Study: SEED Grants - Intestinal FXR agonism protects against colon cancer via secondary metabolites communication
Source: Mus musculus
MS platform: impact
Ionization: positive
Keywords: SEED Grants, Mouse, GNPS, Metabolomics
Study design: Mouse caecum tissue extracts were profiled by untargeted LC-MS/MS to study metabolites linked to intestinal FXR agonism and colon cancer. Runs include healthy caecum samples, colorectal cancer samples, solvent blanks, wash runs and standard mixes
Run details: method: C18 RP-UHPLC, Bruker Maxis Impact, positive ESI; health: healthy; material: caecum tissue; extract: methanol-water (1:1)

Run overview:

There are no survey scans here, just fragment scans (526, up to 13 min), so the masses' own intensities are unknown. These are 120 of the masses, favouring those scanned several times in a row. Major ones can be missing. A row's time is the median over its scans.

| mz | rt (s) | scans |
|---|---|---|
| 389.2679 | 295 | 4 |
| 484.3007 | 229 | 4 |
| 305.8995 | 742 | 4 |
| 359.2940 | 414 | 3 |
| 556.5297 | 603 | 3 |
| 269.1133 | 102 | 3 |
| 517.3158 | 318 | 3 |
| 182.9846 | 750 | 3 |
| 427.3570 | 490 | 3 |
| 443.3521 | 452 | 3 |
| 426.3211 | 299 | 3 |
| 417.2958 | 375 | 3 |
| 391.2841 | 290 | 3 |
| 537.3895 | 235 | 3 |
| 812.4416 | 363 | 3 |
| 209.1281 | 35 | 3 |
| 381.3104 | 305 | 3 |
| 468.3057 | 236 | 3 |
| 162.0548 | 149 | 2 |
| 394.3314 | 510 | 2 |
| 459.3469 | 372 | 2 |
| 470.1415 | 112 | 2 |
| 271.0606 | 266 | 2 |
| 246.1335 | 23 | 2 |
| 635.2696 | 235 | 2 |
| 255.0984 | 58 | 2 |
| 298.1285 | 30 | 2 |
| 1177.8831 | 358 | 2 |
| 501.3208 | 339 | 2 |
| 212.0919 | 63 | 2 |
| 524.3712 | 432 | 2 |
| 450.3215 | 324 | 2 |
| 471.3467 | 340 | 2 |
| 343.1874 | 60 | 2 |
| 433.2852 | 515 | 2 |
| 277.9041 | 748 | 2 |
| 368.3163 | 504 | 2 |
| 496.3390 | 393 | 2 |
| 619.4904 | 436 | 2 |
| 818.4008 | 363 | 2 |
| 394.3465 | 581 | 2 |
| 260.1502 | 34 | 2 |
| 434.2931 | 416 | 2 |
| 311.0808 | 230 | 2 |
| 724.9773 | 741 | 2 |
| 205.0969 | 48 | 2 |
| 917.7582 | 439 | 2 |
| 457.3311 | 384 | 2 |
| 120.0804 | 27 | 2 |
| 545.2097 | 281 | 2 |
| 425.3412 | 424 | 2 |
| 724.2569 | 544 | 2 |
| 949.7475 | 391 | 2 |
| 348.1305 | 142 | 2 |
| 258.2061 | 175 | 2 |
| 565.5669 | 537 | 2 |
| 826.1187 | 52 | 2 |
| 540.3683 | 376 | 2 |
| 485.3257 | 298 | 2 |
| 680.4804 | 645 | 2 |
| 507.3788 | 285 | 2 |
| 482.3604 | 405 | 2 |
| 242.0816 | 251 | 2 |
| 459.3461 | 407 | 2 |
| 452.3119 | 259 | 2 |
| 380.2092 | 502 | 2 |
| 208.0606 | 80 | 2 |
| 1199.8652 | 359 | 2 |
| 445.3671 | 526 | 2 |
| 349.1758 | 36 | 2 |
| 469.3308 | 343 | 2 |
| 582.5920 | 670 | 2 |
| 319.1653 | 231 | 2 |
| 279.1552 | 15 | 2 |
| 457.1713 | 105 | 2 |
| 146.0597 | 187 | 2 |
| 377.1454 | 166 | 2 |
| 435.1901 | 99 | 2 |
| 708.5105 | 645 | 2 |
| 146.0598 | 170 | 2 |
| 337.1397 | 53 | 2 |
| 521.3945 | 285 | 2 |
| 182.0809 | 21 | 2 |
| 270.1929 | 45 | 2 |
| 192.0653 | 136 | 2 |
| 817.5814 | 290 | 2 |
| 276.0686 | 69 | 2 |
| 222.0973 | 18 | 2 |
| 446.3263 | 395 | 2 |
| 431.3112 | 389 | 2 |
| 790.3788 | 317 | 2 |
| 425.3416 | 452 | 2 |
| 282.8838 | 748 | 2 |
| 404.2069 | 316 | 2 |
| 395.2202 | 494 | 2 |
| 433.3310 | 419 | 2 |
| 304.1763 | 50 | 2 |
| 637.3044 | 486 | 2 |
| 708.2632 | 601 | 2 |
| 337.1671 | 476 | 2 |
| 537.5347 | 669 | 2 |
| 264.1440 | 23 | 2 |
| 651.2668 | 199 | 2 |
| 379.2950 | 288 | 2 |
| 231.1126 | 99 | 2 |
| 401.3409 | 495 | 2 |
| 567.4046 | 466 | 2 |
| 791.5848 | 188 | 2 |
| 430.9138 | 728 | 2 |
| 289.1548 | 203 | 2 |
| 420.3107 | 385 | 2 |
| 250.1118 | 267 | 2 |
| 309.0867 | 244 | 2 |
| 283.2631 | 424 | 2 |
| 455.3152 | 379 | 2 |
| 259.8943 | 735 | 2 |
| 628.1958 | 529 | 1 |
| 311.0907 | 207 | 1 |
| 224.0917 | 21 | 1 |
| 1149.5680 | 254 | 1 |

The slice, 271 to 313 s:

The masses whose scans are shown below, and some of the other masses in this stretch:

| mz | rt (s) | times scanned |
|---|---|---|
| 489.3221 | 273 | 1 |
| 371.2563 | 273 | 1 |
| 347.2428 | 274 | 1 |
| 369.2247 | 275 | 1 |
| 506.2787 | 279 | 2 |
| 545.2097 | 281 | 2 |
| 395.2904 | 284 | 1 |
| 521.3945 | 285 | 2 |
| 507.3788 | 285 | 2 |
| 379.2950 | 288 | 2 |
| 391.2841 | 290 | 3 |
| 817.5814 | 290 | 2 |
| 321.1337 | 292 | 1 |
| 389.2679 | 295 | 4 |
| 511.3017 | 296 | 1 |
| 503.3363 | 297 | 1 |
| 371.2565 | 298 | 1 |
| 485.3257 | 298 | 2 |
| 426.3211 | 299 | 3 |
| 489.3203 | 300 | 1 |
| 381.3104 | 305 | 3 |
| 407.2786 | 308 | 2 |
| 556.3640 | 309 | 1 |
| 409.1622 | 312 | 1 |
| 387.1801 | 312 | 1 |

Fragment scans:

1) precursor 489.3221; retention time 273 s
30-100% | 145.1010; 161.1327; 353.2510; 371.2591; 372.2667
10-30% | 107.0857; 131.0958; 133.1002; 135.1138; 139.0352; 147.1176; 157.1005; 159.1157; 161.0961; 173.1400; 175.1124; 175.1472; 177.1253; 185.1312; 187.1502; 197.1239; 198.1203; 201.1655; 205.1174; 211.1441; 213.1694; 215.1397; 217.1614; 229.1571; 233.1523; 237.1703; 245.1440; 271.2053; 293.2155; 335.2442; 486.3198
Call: Ion formula C29H45O6+; adduct and structure open. This scan alone may not settle the call.

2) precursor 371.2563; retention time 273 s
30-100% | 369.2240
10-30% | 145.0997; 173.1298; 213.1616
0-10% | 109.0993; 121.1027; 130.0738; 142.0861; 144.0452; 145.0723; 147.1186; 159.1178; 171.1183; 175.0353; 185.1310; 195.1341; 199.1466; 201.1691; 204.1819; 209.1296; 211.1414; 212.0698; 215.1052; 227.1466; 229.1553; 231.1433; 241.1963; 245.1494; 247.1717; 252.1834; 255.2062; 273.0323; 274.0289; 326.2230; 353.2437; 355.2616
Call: Tentative composition C24H35O3+. This scan alone may not settle the call. Much of the strong signal is not assigned to this ion.

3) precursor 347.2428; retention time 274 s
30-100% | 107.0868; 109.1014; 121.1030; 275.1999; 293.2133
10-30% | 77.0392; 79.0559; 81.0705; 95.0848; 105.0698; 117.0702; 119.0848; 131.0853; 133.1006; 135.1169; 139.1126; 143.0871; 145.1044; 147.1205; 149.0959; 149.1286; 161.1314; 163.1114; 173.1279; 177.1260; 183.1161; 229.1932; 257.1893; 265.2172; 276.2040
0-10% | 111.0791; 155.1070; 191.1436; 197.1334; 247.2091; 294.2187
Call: Tentative composition C18H35O6+. This scan alone may not settle the call.
Chance of each structure for C18H34O6 [M+H]+:
  Phloionic acid, O=C(O)CCCCCCCC(O)C(O)CCCCCCCC(=O)O, p=0.33
  CCCCCC(O)C(O)C1OC1C(O)CCCCCCCC(=O)O, p=0.05
  not listed, p=0.62
Annotated peaks:
  77.0392 = C6H5+
  81.0705 = C6H9+
  95.0848 = C7H11+
  105.0698 = C8H9+
  109.1014 = C8H13+
  117.0702 = C9H9+
  119.0848 = C9H11+
  131.0853 = C10H11+
  133.1006 = C10H13+
  135.1169 = C10H15+
  149.0959 = C10H13O+
  155.1070 = C9H15O2+
  161.1314 = C12H17+
  163.1114 = C11H15O+
  177.1260 = C12H17O+
  183.1161 = C14H15+
  257.1893 = C18H25O+
  275.1999 = C18H27O2+

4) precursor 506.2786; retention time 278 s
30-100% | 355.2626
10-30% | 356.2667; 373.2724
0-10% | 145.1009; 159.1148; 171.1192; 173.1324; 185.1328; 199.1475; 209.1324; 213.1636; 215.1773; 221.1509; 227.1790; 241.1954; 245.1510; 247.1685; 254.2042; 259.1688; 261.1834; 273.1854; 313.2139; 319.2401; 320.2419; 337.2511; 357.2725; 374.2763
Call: Ion formula C24H44NO8S+; adduct and structure open. This scan alone may not settle the call.

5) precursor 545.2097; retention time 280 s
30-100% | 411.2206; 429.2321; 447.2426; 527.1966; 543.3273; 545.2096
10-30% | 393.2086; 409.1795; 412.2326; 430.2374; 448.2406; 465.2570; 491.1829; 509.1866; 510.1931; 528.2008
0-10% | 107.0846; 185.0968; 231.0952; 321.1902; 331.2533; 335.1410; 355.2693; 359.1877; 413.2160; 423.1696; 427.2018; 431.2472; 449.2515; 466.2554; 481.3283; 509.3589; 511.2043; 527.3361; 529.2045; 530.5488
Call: Losses from the precursor: H2O to 527.1966, 2 H2O to 509.1866. Tentative formulas, best first: C23H37N4O7S2+, score 0.10.

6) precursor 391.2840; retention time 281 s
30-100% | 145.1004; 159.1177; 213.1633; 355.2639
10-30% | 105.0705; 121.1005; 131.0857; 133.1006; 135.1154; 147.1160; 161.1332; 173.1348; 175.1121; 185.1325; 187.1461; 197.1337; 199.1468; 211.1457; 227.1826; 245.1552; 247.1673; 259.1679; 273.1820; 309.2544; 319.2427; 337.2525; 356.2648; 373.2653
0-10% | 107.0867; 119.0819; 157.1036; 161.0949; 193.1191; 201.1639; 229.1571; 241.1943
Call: Ion formula C24H39O4+; adduct and structure open.

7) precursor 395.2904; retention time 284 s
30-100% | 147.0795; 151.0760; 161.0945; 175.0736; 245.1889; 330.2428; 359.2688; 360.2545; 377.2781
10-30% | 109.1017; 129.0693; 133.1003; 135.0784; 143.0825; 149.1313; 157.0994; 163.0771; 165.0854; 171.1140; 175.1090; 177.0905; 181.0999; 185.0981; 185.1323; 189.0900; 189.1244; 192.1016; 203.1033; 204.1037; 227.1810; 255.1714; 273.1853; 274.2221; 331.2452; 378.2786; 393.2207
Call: Tentative composition C22H39N2O4+. This spectrum alone may not be enough to confirm it.

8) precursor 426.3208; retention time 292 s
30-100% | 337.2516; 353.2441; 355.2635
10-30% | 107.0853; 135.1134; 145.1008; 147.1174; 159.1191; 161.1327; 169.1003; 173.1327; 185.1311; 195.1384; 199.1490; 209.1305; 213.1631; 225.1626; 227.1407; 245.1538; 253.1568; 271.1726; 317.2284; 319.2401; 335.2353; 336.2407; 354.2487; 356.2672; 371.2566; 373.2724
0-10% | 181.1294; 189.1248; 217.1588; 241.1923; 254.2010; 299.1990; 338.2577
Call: Tentatively cholic acid, CC(CCC(=O)O)C1CCC2C3C(O)CC4CC(O)CCC4(C)C3CC(O)C12C or a related isomer (C24H40O5, [M+NH4]+).

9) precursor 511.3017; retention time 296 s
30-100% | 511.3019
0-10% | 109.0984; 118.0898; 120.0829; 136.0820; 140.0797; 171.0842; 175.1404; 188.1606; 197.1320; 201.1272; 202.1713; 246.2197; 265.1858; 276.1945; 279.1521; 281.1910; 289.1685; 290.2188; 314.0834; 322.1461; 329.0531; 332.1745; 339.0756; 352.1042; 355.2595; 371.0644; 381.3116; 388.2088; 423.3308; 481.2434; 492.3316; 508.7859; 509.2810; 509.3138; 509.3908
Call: Tentative composition C29H44NaO6+. This scan alone may not settle the call.

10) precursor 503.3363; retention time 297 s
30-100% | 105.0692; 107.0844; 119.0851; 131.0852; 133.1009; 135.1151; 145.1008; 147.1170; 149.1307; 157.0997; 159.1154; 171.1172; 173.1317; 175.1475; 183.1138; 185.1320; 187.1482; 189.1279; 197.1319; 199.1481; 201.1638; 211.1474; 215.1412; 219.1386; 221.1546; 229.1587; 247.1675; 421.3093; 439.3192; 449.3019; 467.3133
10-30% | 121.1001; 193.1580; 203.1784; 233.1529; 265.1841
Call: Tentatively ilexgeninA, CC1CCC2(C(=O)O)CCC3(C)C(=CCC4C5(C)CCC(O)C(C)(C(=O)O)C5CCC43C)C2C1(C)O or a related isomer (C30H46O6, [M+H]+).
Annotated peaks:
  105.0692 = C8H9+
  107.0844 = C8H11+
  119.0851 = C9H11+
  121.1001 = C9H13+
  131.0852 = C10H11+
  133.1009 = C10H13+
  145.1008 = C11H13+
  147.1170 = C11H15+
  171.1172 = C13H15+
  173.1317 = C13H17+
  175.1475 = C13H19+
  185.1320 = C14H17+
  187.1482 = C14H19+
  189.1279 = C13H17O+
  193.1580 = C13H21O+
  197.1319 = C15H17+
  199.1481 = C15H19+
  201.1638 = C15H21+
  203.1784 = C15H23+
  211.1474 = C16H19+
  229.1587 = C16H21O+
  233.1529 = C15H21O2+
  421.3093 = C29H41O2+
  439.3192 = C29H43O3+ loss of CH2O2 + H2O
  467.3133 = C30H43O4+ loss of 2 H2O

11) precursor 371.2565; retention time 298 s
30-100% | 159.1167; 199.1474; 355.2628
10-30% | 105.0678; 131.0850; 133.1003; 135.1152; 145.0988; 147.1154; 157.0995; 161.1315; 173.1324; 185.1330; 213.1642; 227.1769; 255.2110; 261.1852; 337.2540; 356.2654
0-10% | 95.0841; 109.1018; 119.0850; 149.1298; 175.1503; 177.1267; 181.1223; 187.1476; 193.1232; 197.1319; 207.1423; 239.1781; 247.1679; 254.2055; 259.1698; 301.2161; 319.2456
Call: Ion formula C24H35O3+; adduct and structure open.
Annotated peaks:
  109.1018 = C8H13+
  119.0850 = C9H11+
  131.0850 = C10H11+
  133.1003 = C10H13+
  147.1154 = C11H15+
  159.1167 = C12H15+
  161.1315 = C12H17+
  173.1324 = C13H17+
  177.1267 = C12H17O+
  181.1223 = C11H17O2+
  185.1330 = C14H17+
  187.1476 = C14H19+
  197.1319 = C15H17+
  199.1474 = C15H19+
  213.1642 = C16H21+
  239.1781 = C18H23+
  247.1679 = C16H23O2+
  255.2110 = C19H27+
  261.1852 = C17H25O2+
  301.2161 = C20H29O2+ loss of C4H6O

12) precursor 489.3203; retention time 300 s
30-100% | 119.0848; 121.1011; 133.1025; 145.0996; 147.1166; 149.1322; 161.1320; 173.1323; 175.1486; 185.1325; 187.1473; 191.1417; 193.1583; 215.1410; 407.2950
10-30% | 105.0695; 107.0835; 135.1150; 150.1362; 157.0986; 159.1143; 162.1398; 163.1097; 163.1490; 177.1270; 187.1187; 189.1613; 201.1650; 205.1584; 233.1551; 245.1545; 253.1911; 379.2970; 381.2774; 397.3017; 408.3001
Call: C29H45O6+; most likely C29H44O6 as [M+H]+. No structure assigned.
Chance of each structure for C29H44O6 [M+H]+:
  CC1(C)CCC2(C(=O)O)CCC3=C(CCC4C3(C)CCC3C4(C)CC(O)C(O)C3(C)C(=O)O)C2C1, p=0.15
  not listed, p=0.85
Annotated peaks:
  105.0695 = C8H9+
  119.0848 = C9H11+
  121.1011 = C9H13+
  147.1166 = C11H15+
  149.1322 = C11H17+
  161.1320 = C12H17+
  162.1398 = C12H18+•
  173.1323 = C13H17+
  175.1486 = C13H19+
  177.1270 = C12H17O+
  185.1325 = C14H17+
  187.1473 = C14H19+
  191.1417 = C13H19O+
  193.1583 = C13H21O+
  205.1584 = C14H21O+
  379.2970 = C27H39O+
  381.2774 = C26H37O2+
  407.2950 = C28H39O2+

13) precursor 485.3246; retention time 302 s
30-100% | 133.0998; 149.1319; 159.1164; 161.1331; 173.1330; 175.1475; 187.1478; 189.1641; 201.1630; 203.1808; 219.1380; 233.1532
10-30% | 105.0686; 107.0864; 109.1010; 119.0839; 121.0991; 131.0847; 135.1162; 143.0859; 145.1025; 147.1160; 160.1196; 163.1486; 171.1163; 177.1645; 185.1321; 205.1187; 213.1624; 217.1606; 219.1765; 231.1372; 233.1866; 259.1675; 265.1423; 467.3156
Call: Appears at about the same time as scan 10, and together they fit one molecule, C30H46O6, as [M+H]+ there and [M+H-H2O]+ here. The ion is then C30H45O5+.
Annotated peaks:
  105.0686 = C8H9+
  109.1010 = C8H13+
  131.0847 = C10H11+
  135.1162 = C10H15+
  143.0859 = C11H11+
  147.1160 = C11H15+
  149.1319 = C11H17+
  159.1164 = C12H15+
  163.1486 = C12H19+
  171.1163 = C13H15+
  175.1475 = C13H19+
  185.1321 = C14H17+
  187.1478 = C14H19+
  189.1641 = C14H21+
  201.1630 = C15H21+
  213.1624 = C16H21+
  219.1380 = C14H19O2+
  231.1372 = C15H19O2+
  233.1532 = C15H21O2+
  259.1675 = C17H23O2+
  265.1423 = C15H21O4+
  467.3156 = C30H43O4+ loss of H2O

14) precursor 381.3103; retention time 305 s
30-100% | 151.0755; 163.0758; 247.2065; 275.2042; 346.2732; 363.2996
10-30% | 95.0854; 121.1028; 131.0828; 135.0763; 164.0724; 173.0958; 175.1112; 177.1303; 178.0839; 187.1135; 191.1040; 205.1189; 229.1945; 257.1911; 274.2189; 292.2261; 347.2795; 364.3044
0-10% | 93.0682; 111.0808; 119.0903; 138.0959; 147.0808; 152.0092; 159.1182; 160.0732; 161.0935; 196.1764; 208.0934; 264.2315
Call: Ion formula C22H41N2O3+; adduct and structure open. This scan alone may not settle the call.
Annotated peaks:
  95.0854 = C7H11+
  111.0808 = C7H11O+
  135.0763 = C4H11N2O3+
  147.0808 = C10H11O+
  151.0755 = C9H11O2+
  163.0758 = C10H11O2+
  173.0958 = C12H13O+
  175.1112 = C12H15O+
  264.2315 = C17H30NO+
  292.2261 = C18H30NO2+ loss of C4H11NO
  346.2732 = C22H36NO2+ loss of H2O + NH3
  363.2996 = C22H39N2O2+ loss of H2O

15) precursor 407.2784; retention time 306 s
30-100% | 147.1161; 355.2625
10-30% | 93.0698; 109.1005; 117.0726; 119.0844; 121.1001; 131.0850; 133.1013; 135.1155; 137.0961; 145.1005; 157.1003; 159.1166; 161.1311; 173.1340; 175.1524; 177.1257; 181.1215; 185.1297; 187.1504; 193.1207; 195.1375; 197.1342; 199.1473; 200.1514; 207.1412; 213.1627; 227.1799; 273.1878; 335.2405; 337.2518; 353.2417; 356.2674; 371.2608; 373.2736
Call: Ion formula C24H39O5+; adduct and structure open.

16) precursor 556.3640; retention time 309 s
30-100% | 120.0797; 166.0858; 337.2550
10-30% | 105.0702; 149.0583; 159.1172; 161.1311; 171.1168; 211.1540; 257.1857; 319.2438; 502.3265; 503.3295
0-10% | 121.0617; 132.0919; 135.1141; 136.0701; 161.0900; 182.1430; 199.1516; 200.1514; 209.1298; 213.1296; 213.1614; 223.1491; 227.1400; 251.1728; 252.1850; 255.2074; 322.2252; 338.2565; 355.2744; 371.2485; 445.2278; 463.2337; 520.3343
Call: Likely Phe-CA, CC(CCC(=O)NC(Cc1ccccc1)C(=O)O)C1CCC2C3C(O)CC4CC(O)CCC4(C)C3CC(O)C12C or a close isomer (C33H49NO6, [M+H]+). Class: Steroids and steroid derivatives.
Chance of each structure for C33H49NO6 [M+H]+:
  Phe-CA, CC(CCC(=O)NC(Cc1ccccc1)C(=O)O)C1CCC2C3C(O)CC4CC(O)CCC4(C)C3CC(O)C12C, p=0.16
  COC(=O)C(NC(=O)CCC(C)C1CCC2C3C(O)CC4CC(O)CCC4(C)C3CC(O)C12C)c1ccccc1, p=0.04
  not listed, p=0.80
Annotated peaks:
  105.0702 = C8H9+
  120.0797 = C8H10N+
  159.1172 = C12H15+
  161.1311 = C12H17+
  166.0858 = C9H12NO2+
  171.1168 = C13H15+
  502.3265 = C30H46O6+•

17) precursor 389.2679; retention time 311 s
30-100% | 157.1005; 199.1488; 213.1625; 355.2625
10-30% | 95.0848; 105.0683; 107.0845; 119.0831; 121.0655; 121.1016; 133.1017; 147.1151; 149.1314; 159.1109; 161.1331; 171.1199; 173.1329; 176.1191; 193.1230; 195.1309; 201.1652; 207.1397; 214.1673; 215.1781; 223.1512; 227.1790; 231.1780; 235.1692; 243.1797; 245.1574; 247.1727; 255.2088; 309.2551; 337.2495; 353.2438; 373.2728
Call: Ion formula C24H37O4+; adduct and structure open.

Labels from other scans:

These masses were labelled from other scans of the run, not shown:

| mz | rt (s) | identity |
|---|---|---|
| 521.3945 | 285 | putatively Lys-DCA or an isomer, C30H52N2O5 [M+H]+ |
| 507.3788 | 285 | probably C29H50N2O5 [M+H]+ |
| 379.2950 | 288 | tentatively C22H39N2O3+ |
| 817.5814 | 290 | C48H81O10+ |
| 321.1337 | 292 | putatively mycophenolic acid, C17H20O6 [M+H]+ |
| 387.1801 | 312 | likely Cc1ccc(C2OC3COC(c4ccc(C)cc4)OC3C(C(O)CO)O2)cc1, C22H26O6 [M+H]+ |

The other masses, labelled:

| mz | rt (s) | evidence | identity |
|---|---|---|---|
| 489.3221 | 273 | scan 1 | probably C29H45O6+ |
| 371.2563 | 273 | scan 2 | tentatively C24H35O3+ (the spectrum may be mixed) |
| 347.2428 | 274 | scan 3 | tentatively C18H35O6+ |
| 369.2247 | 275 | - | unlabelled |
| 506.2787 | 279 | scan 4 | probably C24H44NO8S+ |
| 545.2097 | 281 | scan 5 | unlabelled |
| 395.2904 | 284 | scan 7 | tentatively C22H39N2O4+ |
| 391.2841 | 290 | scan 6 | probably C24H39O4+ |
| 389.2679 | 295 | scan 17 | probably C24H37O4+ |
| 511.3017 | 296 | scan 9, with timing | probably [M+Na]+ of the molecule that gives 489.3203 (C29H44O6) |
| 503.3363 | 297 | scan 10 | tentatively ilexgeninA or an isomer, C30H46O6 [M+H]+ |
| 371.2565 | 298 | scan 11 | C24H35O3+ |
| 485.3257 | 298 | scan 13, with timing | probably [M+H-H2O]+ of the molecule that gives 503.3363 (tentatively ilexgeninA or an isomer) |
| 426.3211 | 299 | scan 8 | tentatively cholic acid or an isomer, C24H40O5 [M+NH4]+ |
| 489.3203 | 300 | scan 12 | probably C29H44O6 [M+H]+ |
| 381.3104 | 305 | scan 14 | probably C22H41N2O3+ |
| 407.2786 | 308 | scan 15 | probably C24H39O5+ |
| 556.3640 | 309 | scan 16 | likely Phe-CA or an isomer, C33H49NO6 [M+H]+ |
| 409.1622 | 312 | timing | probably [M+Na]+ of the molecule that gives 387.1801 (C22H26O6) |

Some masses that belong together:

- At 297 s, 2 masses probably come from one molecule, tentatively ilexgeninA or an isomer (C30H46O6): 503.3363 [M+H]+ and 485.3257 [M+H-H2O]+.
- At 300 s, 2 masses probably come from one molecule, C29H44O6: 489.3203 [M+H]+ and 511.3017 [M+Na]+.
- At 312 s, 2 masses probably come from one molecule, likely Cc1ccc(C2OC3COC(c4ccc(C)cc4)OC3C(C(O)CO)O2)cc1 (C22H26O6): 387.1801 [M+H]+ and 409.1622 [M+Na]+.